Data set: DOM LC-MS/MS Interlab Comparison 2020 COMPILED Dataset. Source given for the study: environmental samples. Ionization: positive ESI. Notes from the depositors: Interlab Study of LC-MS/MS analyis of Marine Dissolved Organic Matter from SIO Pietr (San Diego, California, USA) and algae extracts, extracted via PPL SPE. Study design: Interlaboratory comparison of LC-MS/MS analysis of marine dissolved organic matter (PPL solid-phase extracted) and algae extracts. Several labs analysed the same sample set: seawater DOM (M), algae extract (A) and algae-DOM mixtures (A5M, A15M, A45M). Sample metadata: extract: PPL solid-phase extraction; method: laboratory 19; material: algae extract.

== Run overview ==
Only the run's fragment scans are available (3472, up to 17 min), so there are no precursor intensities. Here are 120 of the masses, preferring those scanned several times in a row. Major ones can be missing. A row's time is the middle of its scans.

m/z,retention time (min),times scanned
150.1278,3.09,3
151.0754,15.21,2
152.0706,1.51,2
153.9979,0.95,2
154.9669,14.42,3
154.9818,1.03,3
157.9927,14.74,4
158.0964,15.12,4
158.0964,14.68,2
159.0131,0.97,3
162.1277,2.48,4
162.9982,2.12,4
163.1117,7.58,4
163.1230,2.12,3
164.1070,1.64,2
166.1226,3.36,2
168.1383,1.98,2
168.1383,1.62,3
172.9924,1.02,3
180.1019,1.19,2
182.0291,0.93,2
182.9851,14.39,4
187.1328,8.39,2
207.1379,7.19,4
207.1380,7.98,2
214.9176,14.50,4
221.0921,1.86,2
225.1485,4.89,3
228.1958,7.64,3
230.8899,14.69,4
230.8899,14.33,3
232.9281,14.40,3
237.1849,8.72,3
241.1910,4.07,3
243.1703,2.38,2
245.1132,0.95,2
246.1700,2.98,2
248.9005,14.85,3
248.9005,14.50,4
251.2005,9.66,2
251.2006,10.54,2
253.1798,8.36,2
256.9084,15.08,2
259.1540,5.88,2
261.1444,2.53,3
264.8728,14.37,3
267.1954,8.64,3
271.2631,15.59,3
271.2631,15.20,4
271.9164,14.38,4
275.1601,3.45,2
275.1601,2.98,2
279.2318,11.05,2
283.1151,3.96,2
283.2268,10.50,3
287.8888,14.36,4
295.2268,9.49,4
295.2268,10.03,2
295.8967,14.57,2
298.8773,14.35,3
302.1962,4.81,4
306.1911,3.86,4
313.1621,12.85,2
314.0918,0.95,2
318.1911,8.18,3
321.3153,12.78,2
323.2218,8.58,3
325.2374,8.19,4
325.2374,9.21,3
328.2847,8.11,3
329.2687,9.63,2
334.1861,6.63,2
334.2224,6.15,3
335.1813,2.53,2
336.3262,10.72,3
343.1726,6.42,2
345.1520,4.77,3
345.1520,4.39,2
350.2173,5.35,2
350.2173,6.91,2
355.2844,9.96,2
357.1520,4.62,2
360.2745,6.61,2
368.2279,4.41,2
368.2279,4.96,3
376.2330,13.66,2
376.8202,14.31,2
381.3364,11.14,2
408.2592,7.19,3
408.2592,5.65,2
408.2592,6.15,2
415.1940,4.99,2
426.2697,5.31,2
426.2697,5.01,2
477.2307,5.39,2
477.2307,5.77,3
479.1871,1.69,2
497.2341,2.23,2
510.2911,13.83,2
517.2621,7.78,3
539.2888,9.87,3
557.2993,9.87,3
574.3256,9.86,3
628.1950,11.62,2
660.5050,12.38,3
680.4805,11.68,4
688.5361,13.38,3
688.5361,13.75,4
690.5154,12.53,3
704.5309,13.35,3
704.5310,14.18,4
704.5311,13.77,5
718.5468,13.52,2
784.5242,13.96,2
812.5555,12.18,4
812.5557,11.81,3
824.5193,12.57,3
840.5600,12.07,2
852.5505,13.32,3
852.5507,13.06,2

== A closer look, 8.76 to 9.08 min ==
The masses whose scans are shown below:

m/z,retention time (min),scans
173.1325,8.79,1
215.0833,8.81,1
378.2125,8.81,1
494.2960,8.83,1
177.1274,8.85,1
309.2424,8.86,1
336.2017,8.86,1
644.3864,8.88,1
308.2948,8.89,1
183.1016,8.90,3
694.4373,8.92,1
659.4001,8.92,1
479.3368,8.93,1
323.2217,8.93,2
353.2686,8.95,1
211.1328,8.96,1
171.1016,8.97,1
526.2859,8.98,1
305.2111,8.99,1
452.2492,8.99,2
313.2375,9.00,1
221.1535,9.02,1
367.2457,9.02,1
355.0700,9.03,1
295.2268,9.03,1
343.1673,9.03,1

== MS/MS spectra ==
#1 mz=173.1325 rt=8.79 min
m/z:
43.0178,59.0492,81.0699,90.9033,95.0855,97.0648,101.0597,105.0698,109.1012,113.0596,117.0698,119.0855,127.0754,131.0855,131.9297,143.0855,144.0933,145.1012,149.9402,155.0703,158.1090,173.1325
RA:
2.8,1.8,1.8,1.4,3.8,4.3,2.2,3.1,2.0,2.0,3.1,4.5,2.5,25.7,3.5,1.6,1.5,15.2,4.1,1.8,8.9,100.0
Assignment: Composition C13H17+; not identified further.
Peak formulas, by exact mass: 173.1325 C13H17+ (precursor); 158.1090 C12H14+•; 145.1012 C11H13+ loss of C2H4; 143.0855 C11H11+ loss of C2H6; 131.0855 C10H11+ loss of C3H6; 119.0855 C9H11+ loss of C4H6; 117.0698 C9H9+ loss of C4H8; 109.1012 C8H13+ loss of C5H4; 105.0698 C8H9+ loss of C5H8; 95.0855 C7H11+ loss of C6H6; 81.0699 C6H9+ loss of C7H8

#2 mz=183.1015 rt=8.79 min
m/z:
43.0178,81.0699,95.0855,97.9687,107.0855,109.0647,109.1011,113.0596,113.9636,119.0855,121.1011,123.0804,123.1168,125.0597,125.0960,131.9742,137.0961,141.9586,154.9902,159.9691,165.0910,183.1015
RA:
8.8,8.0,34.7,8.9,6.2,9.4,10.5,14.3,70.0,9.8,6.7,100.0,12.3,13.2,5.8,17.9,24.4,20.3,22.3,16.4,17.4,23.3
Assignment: Likely formula C10H14O3 ([M+H]+, ion C10H15O3+).
Peak formulas, by exact mass: 183.1015 C10H15O3+ (precursor); 165.0910 C10H13O2+ loss of H2O; 125.0597 C7H9O2+ loss of C3H6O; 119.0855 C9H11+ loss of CH2O2 + H2O; 113.0596 C6H9O2+ loss of C4H6O; 109.1011 C8H13+ loss of C2H2O3; 109.0647 C7H9O+ loss of C3H6O2; 107.0855 C8H11+ loss of C2H4O3; 95.0855 C7H11+ loss of C3H4O3; 81.0699 C6H9+; 43.0178 C2H3O+

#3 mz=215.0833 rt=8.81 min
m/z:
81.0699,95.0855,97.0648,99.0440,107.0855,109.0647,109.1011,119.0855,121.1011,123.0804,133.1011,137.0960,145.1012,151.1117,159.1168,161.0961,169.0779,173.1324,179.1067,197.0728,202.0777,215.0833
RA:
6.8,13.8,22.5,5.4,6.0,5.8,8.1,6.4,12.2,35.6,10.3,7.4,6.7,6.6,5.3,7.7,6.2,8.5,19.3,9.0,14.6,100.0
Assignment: Likely formula C11H15ClO2 ([M+H]+, ion C11H16ClO2+).
Peak formulas, by exact mass: 215.0833 C11H16ClO2+ (precursor); 197.0728 C11H14ClO+ loss of H2O; 179.1067 C11H15O2+ loss of HCl; 169.0779 C10H14Cl+ loss of CH2O2; 161.0961 C11H13O+; 151.1117 C10H15O+ loss of CHClO; 145.1012 C11H13+; 133.1011 C10H13+ loss of CH3ClO2; 119.0855 C9H11+ loss of C2H5ClO2; 109.1011 C8H13+; 109.0647 C7H9O+; 107.0855 C8H11+; 99.0440 C5H7O2+; 97.0648 C6H9O+; 95.0855 C7H11+; 81.0699 C6H9+

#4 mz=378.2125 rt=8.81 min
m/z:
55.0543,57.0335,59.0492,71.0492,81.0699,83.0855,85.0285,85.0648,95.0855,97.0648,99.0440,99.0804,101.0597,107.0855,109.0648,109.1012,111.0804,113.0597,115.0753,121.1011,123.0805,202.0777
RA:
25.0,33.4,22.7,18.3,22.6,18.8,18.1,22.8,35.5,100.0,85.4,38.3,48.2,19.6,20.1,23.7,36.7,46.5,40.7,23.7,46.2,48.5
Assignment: Likely formula C17H28O8 ([M+NH4]+, ion C17H32NO8+).
Candidates for C17H28O8 [M+NH4]+, with the chance of each: C(OCC(COCC1CO1)(COCC1CO1)COCC1CO1)C1CO1: 13%; other: 87%
Peak formulas, by exact mass: 115.0753 C6H11O2+; 113.0597 C6H9O2+; 111.0804 C7H11O+; 109.1012 C8H13+; 109.0648 C7H9O+; 107.0855 C8H11+; 101.0597 C5H9O2+; 99.0804 C6H11O+; 99.0440 C5H7O2+; 97.0648 C6H9O+; 95.0855 C7H11+; 85.0648 C5H9O+; 85.0285 C4H5O2+; 83.0855 C6H11+; 81.0699 C6H9+; 71.0492 C4H7O+; 59.0492 C3H7O+; 57.0335 C3H5O+; 55.0543 C4H7+

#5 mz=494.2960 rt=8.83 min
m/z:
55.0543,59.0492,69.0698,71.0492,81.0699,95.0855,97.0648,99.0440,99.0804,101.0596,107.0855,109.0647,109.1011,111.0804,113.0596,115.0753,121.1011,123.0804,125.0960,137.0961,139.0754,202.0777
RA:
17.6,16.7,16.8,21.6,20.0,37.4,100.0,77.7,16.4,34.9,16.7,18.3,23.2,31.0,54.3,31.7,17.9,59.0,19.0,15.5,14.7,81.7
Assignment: Likely formula C23H40O10 ([M+NH4]+, ion C23H44NO10+).
Peak formulas, by exact mass: 139.0754 C8H11O2+; 115.0753 C6H11O2+; 113.0596 C6H9O2+; 111.0804 C7H11O+; 109.1011 C8H13+; 109.0647 C7H9O+; 107.0855 C8H11+; 101.0596 C5H9O2+; 99.0804 C6H11O+; 99.0440 C5H7O2+; 97.0648 C6H9O+; 95.0855 C7H11+; 81.0699 C6H9+; 71.0492 C4H7O+; 69.0698 C5H9+; 59.0492 C3H7O+; 55.0543 C4H7+

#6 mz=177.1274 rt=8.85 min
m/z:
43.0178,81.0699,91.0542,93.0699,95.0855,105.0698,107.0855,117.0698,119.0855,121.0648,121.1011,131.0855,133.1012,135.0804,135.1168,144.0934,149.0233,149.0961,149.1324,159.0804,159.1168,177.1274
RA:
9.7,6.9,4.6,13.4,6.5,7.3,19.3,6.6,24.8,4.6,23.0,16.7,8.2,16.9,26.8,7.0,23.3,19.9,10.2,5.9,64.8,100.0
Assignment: Composition C12H17O+; not identified further.
Peak formulas, by exact mass: 177.1274 C12H17O+ (precursor); 159.1168 C12H15+ loss of H2O; 149.1324 C11H17+ loss of CO; 149.0961 C10H13O+ loss of C2H4; 144.0934 C11H12+•; 135.1168 C10H15+ loss of C2H2O; 135.0804 C9H11O+ loss of C3H6; 133.1012 C10H13+ loss of C2H4O; 131.0855 C10H11+ loss of C2H6O; 121.0648 C8H9O+ loss of C4H8; 119.0855 C9H11+ loss of C3H6O; 117.0698 C9H9+ loss of C3H8O; 107.0855 C8H11+ loss of C4H6O; 105.0698 C8H9+ loss of C4H8O; 95.0855 C7H11+ loss of C5H6O; 93.0699 C7H9+ loss of C5H8O; 91.0542 C7H7+ loss of C5H10O; 81.0699 C6H9+ loss of C6H8O; 43.0178 C2H3O+

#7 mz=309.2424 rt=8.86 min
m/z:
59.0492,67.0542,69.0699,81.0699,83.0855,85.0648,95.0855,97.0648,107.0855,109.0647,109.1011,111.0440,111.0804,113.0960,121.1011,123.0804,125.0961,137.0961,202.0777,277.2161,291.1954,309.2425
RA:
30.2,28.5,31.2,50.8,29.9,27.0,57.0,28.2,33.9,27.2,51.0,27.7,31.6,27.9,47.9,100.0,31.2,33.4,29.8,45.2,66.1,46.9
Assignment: Likely formula C19H32O3 ([M+H]+, ion C19H33O3+).
Peak formulas, by exact mass: 309.2425 C19H33O3+ (precursor); 277.2161 C18H29O2+ loss of CH4O; 113.0960 C7H13O+; 111.0804 C7H11O+; 111.0440 C6H7O2+; 109.1011 C8H13+; 109.0647 C7H9O+; 107.0855 C8H11+; 97.0648 C6H9O+; 95.0855 C7H11+; 85.0648 C5H9O+; 83.0855 C6H11+; 81.0699 C6H9+; 69.0699 C5H9+; 67.0542 C5H7+; 59.0492 C3H7O+

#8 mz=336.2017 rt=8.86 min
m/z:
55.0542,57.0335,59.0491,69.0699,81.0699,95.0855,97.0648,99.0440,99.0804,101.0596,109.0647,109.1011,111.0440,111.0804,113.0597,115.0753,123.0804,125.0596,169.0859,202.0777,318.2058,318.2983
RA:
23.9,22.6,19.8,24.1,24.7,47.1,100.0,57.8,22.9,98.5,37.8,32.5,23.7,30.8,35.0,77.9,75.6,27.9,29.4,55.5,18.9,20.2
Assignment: Likely formula C15H26O7 ([M+NH4]+, ion C15H30NO7+).
Peak formulas, by exact mass: 169.0859 C9H13O3+; 125.0596 C7H9O2+; 115.0753 C6H11O2+; 113.0597 C6H9O2+; 111.0804 C7H11O+; 111.0440 C6H7O2+; 109.1011 C8H13+; 109.0647 C7H9O+; 101.0596 C5H9O2+; 99.0804 C6H11O+; 99.0440 C5H7O2+; 97.0648 C6H9O+; 95.0855 C7H11+; 81.0699 C6H9+; 69.0699 C5H9+; 59.0491 C3H7O+; 57.0335 C3H5O+; 55.0542 C4H7+

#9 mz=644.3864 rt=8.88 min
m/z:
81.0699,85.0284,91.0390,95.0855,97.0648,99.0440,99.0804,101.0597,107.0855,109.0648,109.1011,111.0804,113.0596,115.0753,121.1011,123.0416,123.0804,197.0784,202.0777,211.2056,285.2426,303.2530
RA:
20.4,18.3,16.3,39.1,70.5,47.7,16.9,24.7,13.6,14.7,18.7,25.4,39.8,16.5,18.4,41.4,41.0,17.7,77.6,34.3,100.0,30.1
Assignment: Fragments with one fitting formula: 115.0753 C6H11O2+, 113.0596 C6H9O2+, 111.0804 C7H11O+, 109.1011 C8H13+, 109.0648 C7H9O+, 107.0855 C8H11+, 101.0597 C5H9O2+, 99.0804 C6H11O+, 99.0440 C5H7O2+, 97.0648 C6H9O+, 95.0855 C7H11+, 91.0390 C3H7O3+, 85.0284 C4H5O2+, 81.0699 C6H9+.

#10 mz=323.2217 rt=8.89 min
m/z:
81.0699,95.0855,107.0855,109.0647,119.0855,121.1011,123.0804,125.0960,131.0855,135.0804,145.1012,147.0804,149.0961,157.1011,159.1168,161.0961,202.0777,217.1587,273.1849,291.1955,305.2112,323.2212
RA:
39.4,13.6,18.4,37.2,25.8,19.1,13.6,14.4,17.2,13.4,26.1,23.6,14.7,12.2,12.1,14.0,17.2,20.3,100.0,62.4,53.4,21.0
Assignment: Composition C19H31O4+; not identified further.
Peak formulas, by exact mass: 323.2212 C19H31O4+ (precursor); 305.2112 C19H29O3+ loss of H2O; 291.1955 C18H27O3+ loss of CH4O; 273.1849 C18H25O2+; 217.1587 C15H21O+; 161.0961 C11H13O+; 159.1168 C12H15+; 157.1011 C12H13+; 149.0961 C10H13O+; 147.0804 C10H11O+; 145.1012 C11H13+; 135.0804 C9H11O+; 131.0855 C10H11+; 119.0855 C9H11+; 109.0647 C7H9O+; 107.0855 C8H11+; 95.0855 C7H11+; 81.0699 C6H9+

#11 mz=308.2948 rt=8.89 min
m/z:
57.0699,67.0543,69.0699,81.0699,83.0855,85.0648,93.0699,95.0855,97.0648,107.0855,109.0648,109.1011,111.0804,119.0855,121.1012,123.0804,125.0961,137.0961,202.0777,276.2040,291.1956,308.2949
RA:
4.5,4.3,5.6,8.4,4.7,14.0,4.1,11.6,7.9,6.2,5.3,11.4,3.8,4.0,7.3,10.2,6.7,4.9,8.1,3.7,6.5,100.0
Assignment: Tentative composition C20H38NO+.
Peak formulas, by exact mass: 308.2949 C20H38NO+ (precursor); 119.0855 C9H11+; 111.0804 C7H11O+; 109.1011 C8H13+; 109.0648 C7H9O+; 107.0855 C8H11+; 97.0648 C6H9O+; 95.0855 C7H11+; 93.0699 C7H9+; 85.0648 C5H9O+; 83.0855 C6H11+; 81.0699 C6H9+; 69.0699 C5H9+; 67.0543 C5H7+; 57.0699 C4H9+

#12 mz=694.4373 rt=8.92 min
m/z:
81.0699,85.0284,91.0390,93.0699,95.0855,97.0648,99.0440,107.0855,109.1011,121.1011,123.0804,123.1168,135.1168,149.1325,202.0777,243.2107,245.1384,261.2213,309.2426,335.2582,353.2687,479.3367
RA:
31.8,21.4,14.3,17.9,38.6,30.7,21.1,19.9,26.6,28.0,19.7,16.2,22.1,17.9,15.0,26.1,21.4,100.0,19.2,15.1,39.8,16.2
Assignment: Ranked ion formulas (unconfirmed): C34H64NO13+ 0.77. Top candidate: [M+NH4]+ of C34H60O13. Assuming C34H64NO13+: assigned product ions: 353.2687 C21H37O4+, 335.2582 C21H35O3+, 309.2426 C19H33O3+, 261.2213 C18H29O+, 245.1384 C12H21O5+, 243.2107 C18H27+, 149.1325 C11H17+, 135.1168 C10H15+, 109.1011 C8H13+, 107.0855 C8H11+, 99.0440 C5H7O2+, 97.0648 C6H9O+, 95.0855 C7H11+, 93.0699 C7H9+, 91.0390 C3H7O3+, 85.0284 C4H5O2+, 81.0699 C6H9+.

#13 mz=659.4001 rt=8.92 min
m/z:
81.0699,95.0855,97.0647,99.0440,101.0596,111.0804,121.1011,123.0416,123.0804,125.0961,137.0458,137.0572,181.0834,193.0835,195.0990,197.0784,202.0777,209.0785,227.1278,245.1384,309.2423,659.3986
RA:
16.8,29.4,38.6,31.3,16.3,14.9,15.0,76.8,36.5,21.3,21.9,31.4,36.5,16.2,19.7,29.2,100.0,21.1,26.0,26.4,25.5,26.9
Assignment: Fragments with one fitting formula: 137.0458 C5H5N4O+, 111.0804 C7H11O+, 101.0596 C5H9O2+, 99.0440 C5H7O2+, 97.0647 C6H9O+, 95.0855 C7H11+, 81.0699 C6H9+.

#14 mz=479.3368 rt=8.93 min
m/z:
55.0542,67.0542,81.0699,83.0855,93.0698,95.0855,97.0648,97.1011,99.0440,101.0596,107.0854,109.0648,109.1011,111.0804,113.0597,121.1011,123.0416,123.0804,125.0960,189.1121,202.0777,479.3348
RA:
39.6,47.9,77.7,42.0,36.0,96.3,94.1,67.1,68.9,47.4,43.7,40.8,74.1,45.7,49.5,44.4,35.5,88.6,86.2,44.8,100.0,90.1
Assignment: Composition C28H47O6+; not identified further.
Peak formulas, by exact mass: 479.3348 C28H47O6+ (precursor); 189.1121 C9H17O4+; 113.0597 C6H9O2+; 111.0804 C7H11O+; 109.1011 C8H13+; 109.0648 C7H9O+; 107.0854 C8H11+; 101.0596 C5H9O2+; 99.0440 C5H7O2+; 97.1011 C7H13+; 97.0648 C6H9O+; 95.0855 C7H11+; 93.0698 C7H9+; 83.0855 C6H11+; 81.0699 C6H9+; 67.0542 C5H7+; 55.0542 C4H7+

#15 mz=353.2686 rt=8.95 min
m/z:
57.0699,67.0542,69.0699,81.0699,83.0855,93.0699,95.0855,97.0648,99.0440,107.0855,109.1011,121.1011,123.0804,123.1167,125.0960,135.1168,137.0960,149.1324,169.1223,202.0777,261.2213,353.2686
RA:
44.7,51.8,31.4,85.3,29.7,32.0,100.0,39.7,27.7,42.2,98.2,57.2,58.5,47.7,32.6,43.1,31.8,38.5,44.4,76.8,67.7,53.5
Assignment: Composition C21H37O4+; not identified further.
Peak formulas, by exact mass: 353.2686 C21H37O4+ (precursor); 261.2213 C18H29O+ loss of C3H8O3; 169.1223 C10H17O2+; 149.1324 C11H17+; 135.1168 C10H15+; 109.1011 C8H13+; 107.0855 C8H11+; 99.0440 C5H7O2+; 97.0648 C6H9O+; 95.0855 C7H11+; 93.0699 C7H9+; 83.0855 C6H11+; 81.0699 C6H9+; 69.0699 C5H9+; 67.0542 C5H7+; 57.0699 C4H9+

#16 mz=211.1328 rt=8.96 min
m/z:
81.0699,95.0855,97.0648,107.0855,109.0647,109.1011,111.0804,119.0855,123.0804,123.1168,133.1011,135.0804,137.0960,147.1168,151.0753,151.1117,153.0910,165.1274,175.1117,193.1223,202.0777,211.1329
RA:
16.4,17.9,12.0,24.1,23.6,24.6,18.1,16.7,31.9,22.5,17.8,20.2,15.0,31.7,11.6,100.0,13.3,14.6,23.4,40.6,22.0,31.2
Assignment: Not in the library, but it fragments like Methyl jasmonate (CCC=CCC1C(=O)CCC1CC(=O)OC) offset by -14.0157 = -CH2. So [M+H]+ of C12H18O3. The scaffold is a hypothesis.
Peak formulas, by exact mass: 211.1329 C12H19O3+ (precursor); 193.1223 C12H17O2+ loss of H2O; 175.1117 C12H15O+ loss of 2 H2O; 165.1274 C11H17O+ loss of CH2O2; 151.1117 C10H15O+ loss of C2H4O2; 151.0753 C9H11O2+ loss of C3H8O; 147.1168 C11H15+ loss of CH2O2 + H2O; 135.0804 C9H11O+ loss of C3H8O2; 133.1011 C10H13+ loss of C2H6O3; 119.0855 C9H11+ loss of C3H8O3; 111.0804 C7H11O+; 109.1011 C8H13+; 109.0647 C7H9O+; 107.0855 C8H11+; 97.0648 C6H9O+; 95.0855 C7H11+; 81.0699 C6H9+

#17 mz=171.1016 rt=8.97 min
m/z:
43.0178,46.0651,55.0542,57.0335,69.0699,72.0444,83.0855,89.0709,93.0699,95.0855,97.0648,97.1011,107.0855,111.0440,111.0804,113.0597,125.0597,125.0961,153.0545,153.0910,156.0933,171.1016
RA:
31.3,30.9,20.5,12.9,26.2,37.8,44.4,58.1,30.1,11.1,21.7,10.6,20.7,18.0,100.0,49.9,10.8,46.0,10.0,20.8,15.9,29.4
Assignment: Likely formula C9H14O3 ([M+H]+, ion C9H15O3+).
Peak formulas, by exact mass: 171.1016 C9H15O3+ (precursor); 153.0910 C9H13O2+ loss of H2O; 125.0597 C7H9O2+ loss of C2H6O; 113.0597 C6H9O2+ loss of C3H6O; 111.0804 C7H11O+ loss of C2H4O2; 111.0440 C6H7O2+ loss of C3H8O; 107.0855 C8H11+ loss of CH2O2 + H2O; 97.1011 C7H13+ loss of C2H2O3; 97.0648 C6H9O+ loss of C3H6O2; 95.0855 C7H11+ loss of C2H4O3; 93.0699 C7H9+ loss of C2H6O3; 83.0855 C6H11+ loss of C3H4O3; 69.0699 C5H9+; 57.0335 C3H5O+; 55.0542 C4H7+; 43.0178 C2H3O+

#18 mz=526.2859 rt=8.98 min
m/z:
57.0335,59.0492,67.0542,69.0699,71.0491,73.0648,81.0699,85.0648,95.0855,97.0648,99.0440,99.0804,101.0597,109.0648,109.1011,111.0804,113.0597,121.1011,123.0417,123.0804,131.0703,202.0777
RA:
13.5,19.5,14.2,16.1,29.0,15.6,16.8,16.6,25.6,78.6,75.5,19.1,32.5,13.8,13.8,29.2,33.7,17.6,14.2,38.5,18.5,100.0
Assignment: Fragments with one fitting formula: 131.0703 C6H11O3+, 113.0597 C6H9O2+, 111.0804 C7H11O+, 109.1011 C8H13+, 109.0648 C7H9O+, 101.0597 C5H9O2+, 99.0804 C6H11O+, 99.0440 C5H7O2+, 97.0648 C6H9O+, 95.0855 C7H11+, 85.0648 C5H9O+, 81.0699 C6H9+, 73.0648 C4H9O+, 71.0491 C4H7O+, 69.0699 C5H9+, 67.0542 C5H7+, 59.0492 C3H7O+, 57.0335 C3H5O+.

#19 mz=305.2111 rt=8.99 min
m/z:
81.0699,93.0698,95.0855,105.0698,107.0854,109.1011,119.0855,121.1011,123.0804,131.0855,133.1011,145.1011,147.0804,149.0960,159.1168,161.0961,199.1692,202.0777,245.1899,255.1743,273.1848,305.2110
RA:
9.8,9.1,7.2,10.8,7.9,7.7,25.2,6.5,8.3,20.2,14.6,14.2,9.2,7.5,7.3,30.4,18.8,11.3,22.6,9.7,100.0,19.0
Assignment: Composition C19H29O3+; not identified further.
Peak formulas, by exact mass: 305.2110 C19H29O3+ (precursor); 273.1848 C18H25O2+ loss of CH4O; 255.1743 C18H23O+; 245.1899 C17H25O+ loss of C2H4O2; 199.1692 C12H23O2+; 161.0961 C11H13O+; 159.1168 C12H15+; 149.0960 C10H13O+; 147.0804 C10H11O+; 145.1011 C11H13+; 133.1011 C10H13+; 131.0855 C10H11+; 119.0855 C9H11+; 109.1011 C8H13+; 107.0854 C8H11+; 105.0698 C8H9+; 95.0855 C7H11+; 93.0698 C7H9+; 81.0699 C6H9+

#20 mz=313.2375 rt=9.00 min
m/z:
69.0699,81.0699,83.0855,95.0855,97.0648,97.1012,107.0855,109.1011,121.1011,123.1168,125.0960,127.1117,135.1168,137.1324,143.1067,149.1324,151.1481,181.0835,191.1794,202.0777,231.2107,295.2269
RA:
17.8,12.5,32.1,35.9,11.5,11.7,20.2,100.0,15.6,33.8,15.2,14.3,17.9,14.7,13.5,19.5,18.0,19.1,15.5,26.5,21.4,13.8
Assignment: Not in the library, but it fragments like Nephrosteranic acid (CCCCCCCCCCCC1OC(=O)C(C)C1C(=O)O) offset by +14.0157 = +CH2. Likely C18H32O4, observed as [M+H]+. Treat the relationship as a lead only.
Peak formulas, by exact mass: 295.2269 C18H31O3+ loss of H2O; 231.2107 C17H27+; 191.1794 C14H23+; 151.1481 C11H19+; 149.1324 C11H17+; 137.1324 C10H17+; 135.1168 C10H15+; 109.1011 C8H13+; 107.0855 C8H11+; 97.1012 C7H13+; 97.0648 C6H9O+; 95.0855 C7H11+; 83.0855 C6H11+; 81.0699 C6H9+; 69.0699 C5H9+

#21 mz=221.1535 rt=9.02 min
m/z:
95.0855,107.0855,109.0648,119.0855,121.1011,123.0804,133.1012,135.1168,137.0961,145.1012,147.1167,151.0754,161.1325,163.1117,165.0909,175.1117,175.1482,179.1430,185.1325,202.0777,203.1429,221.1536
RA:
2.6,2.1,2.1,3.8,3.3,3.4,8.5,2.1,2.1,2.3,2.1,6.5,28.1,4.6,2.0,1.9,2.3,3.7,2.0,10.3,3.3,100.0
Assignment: Composition C14H21O2+; not identified further.
Peak formulas, by exact mass: 221.1536 C14H21O2+ (precursor); 203.1429 C14H19O+ loss of H2O; 185.1325 C14H17+ loss of 2 H2O; 179.1430 C12H19O+ loss of C2H2O; 175.1482 C13H19+ loss of CH2O2; 175.1117 C12H15O+ loss of C2H6O; 165.0909 C10H13O2+ loss of C4H8; 163.1117 C11H15O+ loss of C3H6O; 161.1325 C12H17+ loss of C2H4O2; 151.0754 C9H11O2+ loss of C5H10; 147.1167 C11H15+ loss of C3H6O2; 145.1012 C11H13+ loss of C3H8O2; 135.1168 C10H15+ loss of C4H6O2; 133.1012 C10H13+ loss of C4H8O2; 119.0855 C9H11+; 109.0648 C7H9O+; 107.0855 C8H11+; 95.0855 C7H11+

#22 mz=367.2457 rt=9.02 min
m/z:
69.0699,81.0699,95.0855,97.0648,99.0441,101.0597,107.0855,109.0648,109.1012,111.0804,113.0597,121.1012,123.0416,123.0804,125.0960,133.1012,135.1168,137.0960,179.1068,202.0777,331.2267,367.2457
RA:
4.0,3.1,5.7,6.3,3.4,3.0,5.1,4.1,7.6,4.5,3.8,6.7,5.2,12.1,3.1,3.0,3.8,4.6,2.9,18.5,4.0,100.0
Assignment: Likely formula C19H36O5 ([M+Na]+, ion C19H36NaO5+). Another ion of the same compound would help confirm this.
Peak formulas, by exact mass: 367.2457 C19H36NaO5+ (precursor); 179.1068 C11H15O2+; 135.1168 C10H15+; 133.1012 C10H13+; 123.0416 C5H8NaO2+; 113.0597 C6H9O2+; 111.0804 C7H11O+; 109.1012 C8H13+; 109.0648 C7H9O+; 107.0855 C8H11+; 101.0597 C5H9O2+; 99.0441 C5H7O2+; 97.0648 C6H9O+; 95.0855 C7H11+; 81.0699 C6H9+; 69.0699 C5H9+

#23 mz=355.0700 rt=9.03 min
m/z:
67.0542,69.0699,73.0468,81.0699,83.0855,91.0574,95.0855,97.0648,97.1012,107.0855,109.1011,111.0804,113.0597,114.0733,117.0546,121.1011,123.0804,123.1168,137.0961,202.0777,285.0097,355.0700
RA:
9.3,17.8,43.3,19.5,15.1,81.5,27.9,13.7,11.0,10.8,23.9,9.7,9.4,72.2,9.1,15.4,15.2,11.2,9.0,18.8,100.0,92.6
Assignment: Fragments with one fitting formula: 117.0546 C5H9O3+, 113.0597 C6H9O2+, 111.0804 C7H11O+, 109.1011 C8H13+, 107.0855 C8H11+, 97.1012 C7H13+, 97.0648 C6H9O+, 95.0855 C7H11+, 83.0855 C6H11+, 81.0699 C6H9+, 69.0699 C5H9+, 67.0542 C5H7+.

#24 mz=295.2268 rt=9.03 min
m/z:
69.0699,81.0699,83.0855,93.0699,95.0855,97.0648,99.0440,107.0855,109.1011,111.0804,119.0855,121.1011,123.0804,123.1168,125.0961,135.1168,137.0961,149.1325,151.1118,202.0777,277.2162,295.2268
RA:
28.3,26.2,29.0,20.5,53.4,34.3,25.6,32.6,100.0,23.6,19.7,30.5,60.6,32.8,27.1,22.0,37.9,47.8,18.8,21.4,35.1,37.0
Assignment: Appears at about the same time as scan 20, and the two masses fit one molecule, C18H32O4, as [M+H]+ there and [M+H-H2O]+ here. So this ion is probably C18H31O3+.
Peak formulas, by exact mass: 295.2268 C18H31O3+ (precursor); 277.2162 C18H29O2+ loss of H2O; 151.1118 C10H15O+; 149.1325 C11H17+; 135.1168 C10H15+; 119.0855 C9H11+; 111.0804 C7H11O+; 109.1011 C8H13+; 107.0855 C8H11+; 99.0440 C5H7O2+; 97.0648 C6H9O+; 95.0855 C7H11+; 93.0699 C7H9+; 83.0855 C6H11+; 81.0699 C6H9+; 69.0699 C5H9+

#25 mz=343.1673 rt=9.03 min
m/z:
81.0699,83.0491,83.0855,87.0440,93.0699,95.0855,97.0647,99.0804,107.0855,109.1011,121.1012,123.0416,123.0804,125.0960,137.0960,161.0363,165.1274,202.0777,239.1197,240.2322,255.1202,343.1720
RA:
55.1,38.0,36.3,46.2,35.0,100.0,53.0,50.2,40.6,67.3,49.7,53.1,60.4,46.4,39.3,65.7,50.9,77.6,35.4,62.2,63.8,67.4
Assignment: Fragments with one fitting formula: 165.1274 C11H17O+, 109.1011 C8H13+, 107.0855 C8H11+, 99.0804 C6H11O+, 97.0647 C6H9O+, 95.0855 C7H11+, 93.0699 C7H9+, 87.0440 C4H7O2+, 83.0855 C6H11+, 83.0491 C5H7O+, 81.0699 C6H9+. Ranked ion formulas (unconfirmed): C17H28O5P+ 0.20.

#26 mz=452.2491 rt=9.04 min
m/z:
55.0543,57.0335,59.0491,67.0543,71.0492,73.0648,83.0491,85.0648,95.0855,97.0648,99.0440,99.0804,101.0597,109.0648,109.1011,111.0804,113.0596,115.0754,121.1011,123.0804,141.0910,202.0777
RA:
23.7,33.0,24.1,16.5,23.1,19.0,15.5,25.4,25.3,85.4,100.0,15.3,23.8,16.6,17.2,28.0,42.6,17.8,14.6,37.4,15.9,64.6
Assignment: Likely formula C20H34O10 ([M+NH4]+, ion C20H38NO10+). This scan alone may not settle the call.
Peak formulas, by exact mass: 141.0910 C8H13O2+; 115.0754 C6H11O2+; 113.0596 C6H9O2+; 111.0804 C7H11O+; 109.1011 C8H13+; 109.0648 C7H9O+; 101.0597 C5H9O2+; 99.0804 C6H11O+; 99.0440 C5H7O2+; 97.0648 C6H9O+; 95.0855 C7H11+; 85.0648 C5H9O+; 83.0491 C5H7O+; 73.0648 C4H9O+; 71.0492 C4H7O+; 67.0543 C5H7+; 59.0491 C3H7O+; 57.0335 C3H5O+; 55.0543 C4H7+

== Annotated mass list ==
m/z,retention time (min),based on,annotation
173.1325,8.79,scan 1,C13H17+
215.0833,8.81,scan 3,probably C11H15ClO2 [M+H]+
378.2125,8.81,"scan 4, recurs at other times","probably C17H28O8 [M+NH4]+ (perhaps background, or a peak's tail)"
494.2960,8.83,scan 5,probably C23H40O10 [M+NH4]+
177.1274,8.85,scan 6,C12H17O+
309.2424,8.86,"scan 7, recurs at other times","probably C19H32O3 [M+H]+ (perhaps background, or a peak's tail)"
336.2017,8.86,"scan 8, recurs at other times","probably C15H26O7 [M+NH4]+ (perhaps background, or a peak's tail)"
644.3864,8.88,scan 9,unknown
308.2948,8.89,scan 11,tentatively C20H38NO+
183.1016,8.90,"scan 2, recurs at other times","probably C10H14O3 [M+H]+ (perhaps background, or a peak's tail)"
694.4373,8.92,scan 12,unknown
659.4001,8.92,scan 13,unknown
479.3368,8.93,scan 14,C28H47O6+
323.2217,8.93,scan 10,C19H31O4+
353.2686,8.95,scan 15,C21H37O4+
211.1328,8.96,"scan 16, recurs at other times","probably C12H18O3 [M+H]+ (perhaps background, or a peak's tail)"
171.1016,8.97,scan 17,probably C9H14O3 [M+H]+
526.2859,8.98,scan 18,unknown
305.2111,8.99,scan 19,C19H29O3+
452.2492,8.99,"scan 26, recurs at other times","probably C20H34O10 [M+NH4]+ (perhaps background, or a peak's tail)"
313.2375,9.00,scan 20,probably C18H32O4 [M+H]+
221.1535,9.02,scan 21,C14H21O2+
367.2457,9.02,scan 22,probably C19H36O5 [M+Na]+
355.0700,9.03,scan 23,unknown
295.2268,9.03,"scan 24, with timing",probably [M+H-H2O]+ of the molecule that gives 313.2375 (C18H32O4)
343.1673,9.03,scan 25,unknown

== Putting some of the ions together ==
- At 9.00 min, 2 masses probably come from one molecule, C18H32O4: 313.2375 [M+H]+ and 295.2268 [M+H-H2O]+.